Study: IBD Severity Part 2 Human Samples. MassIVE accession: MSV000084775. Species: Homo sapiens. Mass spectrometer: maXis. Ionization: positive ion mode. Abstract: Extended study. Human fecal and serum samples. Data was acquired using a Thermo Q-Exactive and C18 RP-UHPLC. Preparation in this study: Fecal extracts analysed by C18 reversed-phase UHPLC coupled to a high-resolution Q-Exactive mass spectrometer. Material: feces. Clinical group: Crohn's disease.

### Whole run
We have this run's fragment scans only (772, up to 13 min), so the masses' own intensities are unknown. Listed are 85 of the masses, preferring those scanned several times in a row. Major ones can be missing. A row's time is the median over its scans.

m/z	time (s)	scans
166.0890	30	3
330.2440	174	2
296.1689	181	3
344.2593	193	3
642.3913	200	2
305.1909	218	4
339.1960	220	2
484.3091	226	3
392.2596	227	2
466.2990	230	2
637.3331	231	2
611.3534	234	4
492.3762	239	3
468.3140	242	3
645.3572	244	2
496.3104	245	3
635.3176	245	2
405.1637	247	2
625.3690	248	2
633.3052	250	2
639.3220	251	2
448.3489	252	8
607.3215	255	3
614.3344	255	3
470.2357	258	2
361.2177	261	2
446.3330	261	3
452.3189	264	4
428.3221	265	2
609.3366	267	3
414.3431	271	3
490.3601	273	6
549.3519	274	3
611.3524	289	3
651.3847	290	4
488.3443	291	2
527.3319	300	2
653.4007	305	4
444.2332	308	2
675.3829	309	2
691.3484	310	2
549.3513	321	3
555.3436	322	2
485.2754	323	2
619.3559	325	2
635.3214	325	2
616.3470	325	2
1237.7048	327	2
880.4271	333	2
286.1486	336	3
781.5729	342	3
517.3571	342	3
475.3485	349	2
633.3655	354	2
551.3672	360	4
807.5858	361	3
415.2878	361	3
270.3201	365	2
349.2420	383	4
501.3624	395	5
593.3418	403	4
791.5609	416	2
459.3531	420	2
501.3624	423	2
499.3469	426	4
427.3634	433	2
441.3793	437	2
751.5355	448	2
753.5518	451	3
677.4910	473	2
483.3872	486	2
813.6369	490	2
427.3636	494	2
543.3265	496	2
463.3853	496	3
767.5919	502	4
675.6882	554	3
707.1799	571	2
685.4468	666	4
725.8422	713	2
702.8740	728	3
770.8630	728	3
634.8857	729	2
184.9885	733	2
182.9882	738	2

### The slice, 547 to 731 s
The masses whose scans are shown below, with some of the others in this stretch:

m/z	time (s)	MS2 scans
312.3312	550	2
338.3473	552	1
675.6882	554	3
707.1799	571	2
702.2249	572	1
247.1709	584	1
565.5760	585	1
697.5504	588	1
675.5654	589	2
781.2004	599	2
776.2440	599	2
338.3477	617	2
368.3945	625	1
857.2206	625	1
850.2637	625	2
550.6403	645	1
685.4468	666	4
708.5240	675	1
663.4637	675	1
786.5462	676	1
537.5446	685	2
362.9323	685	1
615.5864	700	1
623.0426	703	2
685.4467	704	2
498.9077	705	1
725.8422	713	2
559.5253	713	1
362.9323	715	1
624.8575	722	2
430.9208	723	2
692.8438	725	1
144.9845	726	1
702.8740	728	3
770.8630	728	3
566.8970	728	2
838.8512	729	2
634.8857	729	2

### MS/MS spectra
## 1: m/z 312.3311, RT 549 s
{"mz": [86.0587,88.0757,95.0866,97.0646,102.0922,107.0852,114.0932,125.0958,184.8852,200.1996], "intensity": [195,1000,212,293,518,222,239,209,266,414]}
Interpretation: Best ion formula, uncertain: C20H42NO+. A better scan would help confirm this. Confidence 0.79.
Annotated peaks: 86.0587: C4H8NO+; 88.0757: C4H10NO+; 95.0866: C7H11+; 97.0646: C6H9O+; 102.0922: C5H12NO+; 107.0852: C8H11+; 125.0958: C8H13O+; 200.1996: C12H26NO+ loss of C8H16

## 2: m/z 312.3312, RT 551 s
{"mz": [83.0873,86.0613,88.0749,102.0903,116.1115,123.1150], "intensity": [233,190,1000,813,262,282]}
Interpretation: Ion C20H42NO+, likely [M+H]+ of C20H41NO; structure open. Confidence 0.76.
Annotated peaks: 86.0613: C4H8NO+; 88.0749: C4H10NO+; 102.0903: C5H12NO+; 123.1150: C9H15+
Possible structures for C20H41NO [M+H]+ (probability): Icosanamide, CCCCCCCCCCCCCCCCCCCC(N)=O, p=0.17; something else, p=0.83

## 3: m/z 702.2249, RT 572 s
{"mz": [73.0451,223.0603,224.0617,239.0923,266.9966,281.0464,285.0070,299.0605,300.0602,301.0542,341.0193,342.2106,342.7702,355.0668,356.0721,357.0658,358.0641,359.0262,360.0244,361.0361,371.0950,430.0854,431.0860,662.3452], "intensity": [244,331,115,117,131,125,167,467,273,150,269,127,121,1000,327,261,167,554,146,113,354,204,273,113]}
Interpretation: Reads as siloxane background ion. Confidence 0.95.

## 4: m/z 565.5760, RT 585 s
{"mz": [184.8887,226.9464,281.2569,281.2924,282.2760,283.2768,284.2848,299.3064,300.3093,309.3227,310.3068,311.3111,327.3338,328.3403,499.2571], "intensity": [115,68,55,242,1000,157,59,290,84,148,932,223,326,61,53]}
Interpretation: [M+H]+ of C36H72N2O2; probably N-[2-(hexadecanoylamino)ethyl]octadecanamide, CCCCCCCCCCCCCCCCCC(=O)NCCNC(=O)CCCCCCCCCCCCCCC or a near isomer. Confidence 0.73. Class: Fatty Acyls.
Annotated peaks: 281.2569: C17H33N2O+; 281.2924: C18H37N2+; 282.2760: C18H36NO+; 299.3064: C18H39N2O+; 309.3227: C20H41N2+; 310.3068: C20H40NO+; 327.3338: C20H43N2O+

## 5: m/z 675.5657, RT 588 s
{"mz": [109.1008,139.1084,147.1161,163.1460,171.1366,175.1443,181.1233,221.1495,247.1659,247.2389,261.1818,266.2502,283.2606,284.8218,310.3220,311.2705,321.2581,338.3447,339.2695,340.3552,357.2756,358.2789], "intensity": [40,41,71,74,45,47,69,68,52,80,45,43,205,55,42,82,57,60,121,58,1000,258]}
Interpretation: Best ion formula, uncertain: C42H75O6+. A better scan would help confirm this. Confidence 0.67.
Annotated peaks: 109.1008: C8H13+; 147.1161: C11H15+; 163.1460: C12H19+; 171.1366: C10H19O2+; 181.1233: C11H17O2+; 247.1659: C16H23O2+; 247.2389: C18H31+; 261.1818: C17H25O2+; 283.2606: C18H35O2+; 311.2705: C23H35+; 339.2695: C24H35O+; 357.2756: C24H37O2+

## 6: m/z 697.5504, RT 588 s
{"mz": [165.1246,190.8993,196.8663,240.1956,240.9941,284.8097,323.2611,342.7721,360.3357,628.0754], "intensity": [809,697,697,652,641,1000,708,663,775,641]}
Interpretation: Reads as inorganic or metal-containing ion. A better scan would help confirm this. Confidence 0.70.

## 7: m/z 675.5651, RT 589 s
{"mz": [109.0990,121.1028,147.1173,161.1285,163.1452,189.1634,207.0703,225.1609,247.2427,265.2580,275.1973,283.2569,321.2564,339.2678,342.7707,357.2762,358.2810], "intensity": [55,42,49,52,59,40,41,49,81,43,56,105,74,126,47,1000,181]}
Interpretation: Best ion formula, uncertain: C42H75O6+. A better scan would help confirm this. Confidence 0.69.
Annotated peaks: 109.0990: C8H13+; 147.1173: C11H15+; 189.1634: C14H21+; 225.1609: C17H21+; 247.2427: C18H31+; 275.1973: C18H27O2+; 321.2564: C24H33+; 339.2678: C24H35O+; 357.2762: C24H37O2+

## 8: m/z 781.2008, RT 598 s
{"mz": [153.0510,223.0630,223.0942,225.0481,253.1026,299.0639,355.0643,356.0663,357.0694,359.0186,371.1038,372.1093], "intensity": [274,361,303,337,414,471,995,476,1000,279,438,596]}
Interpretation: Reads as siloxane background ion. A better scan would help confirm this. Confidence 0.93.

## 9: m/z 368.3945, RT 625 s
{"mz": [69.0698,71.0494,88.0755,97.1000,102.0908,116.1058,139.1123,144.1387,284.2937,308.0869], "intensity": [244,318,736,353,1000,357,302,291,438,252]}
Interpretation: Best ion formula, uncertain: C24H50NO+. A better scan would help confirm this. Confidence 0.58.
Annotated peaks: 69.0698: C5H9+; 71.0494: C4H7O+; 88.0755: C4H10NO+; 97.1000: C7H13+; 102.0908: C5H12NO+; 116.1058: C6H14NO+; 139.1123: C9H15O+; 144.1387: C8H18NO+; 284.2937: C18H38NO+ loss of C6H12

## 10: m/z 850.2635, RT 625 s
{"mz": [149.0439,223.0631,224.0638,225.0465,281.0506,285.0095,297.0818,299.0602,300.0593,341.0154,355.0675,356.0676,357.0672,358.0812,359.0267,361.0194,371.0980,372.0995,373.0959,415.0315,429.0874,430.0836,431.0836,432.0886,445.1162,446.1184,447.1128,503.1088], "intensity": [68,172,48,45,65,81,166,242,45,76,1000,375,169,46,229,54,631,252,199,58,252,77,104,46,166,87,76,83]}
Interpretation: Reads as siloxane background ion. Confidence 0.95.

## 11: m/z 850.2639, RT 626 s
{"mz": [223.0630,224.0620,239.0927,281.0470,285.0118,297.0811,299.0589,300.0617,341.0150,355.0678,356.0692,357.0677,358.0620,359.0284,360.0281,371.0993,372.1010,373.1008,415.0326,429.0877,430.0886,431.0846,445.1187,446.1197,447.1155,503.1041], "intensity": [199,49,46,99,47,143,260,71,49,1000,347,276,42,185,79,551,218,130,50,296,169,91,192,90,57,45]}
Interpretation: Reads as siloxane background ion. Confidence 0.95.

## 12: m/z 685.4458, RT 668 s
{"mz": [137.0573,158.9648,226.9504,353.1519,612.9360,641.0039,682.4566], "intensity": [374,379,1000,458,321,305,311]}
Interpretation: Best ion formula, uncertain: C42H63NaO4P+. Another ion of the same compound would help confirm this.

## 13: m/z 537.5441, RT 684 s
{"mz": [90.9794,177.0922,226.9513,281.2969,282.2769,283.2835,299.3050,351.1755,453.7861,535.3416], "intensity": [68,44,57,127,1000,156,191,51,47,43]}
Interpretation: [M+H]+ of C34H68N2O2; a weak lead is N-[2-(hexadecanoylamino)ethyl]hexadecanamide, CCCCCCCCCCCCCCCC(=O)NCCNC(=O)CCCCCCCCCCCCCCC or something close to it. A better scan would help confirm this. Confidence 0.50.
Annotated peaks: 281.2969: C18H37N2+; 282.2769: C18H36NO+; 299.3050: C18H39N2O+

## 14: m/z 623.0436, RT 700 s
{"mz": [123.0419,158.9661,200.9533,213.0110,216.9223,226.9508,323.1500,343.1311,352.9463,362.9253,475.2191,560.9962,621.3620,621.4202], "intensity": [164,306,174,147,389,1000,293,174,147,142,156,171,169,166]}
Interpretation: Reads as inorganic or metal-containing ion. A better scan would help confirm this. Confidence 0.67.

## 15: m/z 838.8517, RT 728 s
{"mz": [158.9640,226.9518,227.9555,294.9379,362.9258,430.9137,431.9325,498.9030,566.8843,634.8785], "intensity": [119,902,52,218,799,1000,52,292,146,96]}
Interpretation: Reads as salt cluster ion (C12H8O20F6Na11+). A better scan would help confirm this. Confidence 0.88.

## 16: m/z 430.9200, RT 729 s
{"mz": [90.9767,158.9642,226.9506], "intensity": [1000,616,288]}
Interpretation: Reads as salt cluster ion (C6H6O12Na7+). Confidence 0.84.

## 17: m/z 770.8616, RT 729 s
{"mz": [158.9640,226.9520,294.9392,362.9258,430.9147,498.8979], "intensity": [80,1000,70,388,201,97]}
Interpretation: Reads as salt cluster ion (C11H7O18F6Na10+). A better scan would help confirm this. Confidence 0.84.

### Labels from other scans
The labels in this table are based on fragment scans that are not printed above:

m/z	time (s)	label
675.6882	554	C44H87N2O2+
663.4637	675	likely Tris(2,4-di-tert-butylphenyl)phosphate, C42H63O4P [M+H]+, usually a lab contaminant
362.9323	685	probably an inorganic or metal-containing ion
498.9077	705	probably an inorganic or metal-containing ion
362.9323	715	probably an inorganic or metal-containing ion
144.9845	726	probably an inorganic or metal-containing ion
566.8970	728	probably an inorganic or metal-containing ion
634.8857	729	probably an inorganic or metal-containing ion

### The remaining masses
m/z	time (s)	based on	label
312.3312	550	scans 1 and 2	probably C20H41NO [M+H]+
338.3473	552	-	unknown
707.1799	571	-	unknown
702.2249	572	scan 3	probably a siloxane background ion
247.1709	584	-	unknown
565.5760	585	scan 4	likely N-[2-(hexadecanoylamino)ethyl]octadecanamide or an isomer, C36H72N2O2 [M+H]+, usually a lab contaminant
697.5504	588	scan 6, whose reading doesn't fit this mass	unknown
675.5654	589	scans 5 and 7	tentatively C42H75O6+
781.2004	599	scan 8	probably a siloxane background ion
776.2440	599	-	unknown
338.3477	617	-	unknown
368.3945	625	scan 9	tentatively C24H50NO+
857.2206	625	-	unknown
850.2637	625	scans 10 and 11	probably a siloxane background ion
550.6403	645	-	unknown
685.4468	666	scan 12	tentatively C42H63NaO4P+
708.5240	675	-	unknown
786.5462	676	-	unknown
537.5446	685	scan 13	tentatively N-[2-(hexadecanoylamino)ethyl]hexadecanamide or an isomer, C34H68N2O2 [M+H]+, usually a lab contaminant
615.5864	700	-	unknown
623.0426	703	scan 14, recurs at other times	probably an inorganic or metal-containing ion (perhaps background, or a peak's tail)
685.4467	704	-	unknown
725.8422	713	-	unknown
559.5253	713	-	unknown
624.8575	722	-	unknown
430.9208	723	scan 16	probably a salt cluster ion
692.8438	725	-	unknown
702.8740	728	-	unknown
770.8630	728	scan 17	probably a salt cluster ion
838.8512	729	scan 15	probably a salt cluster ion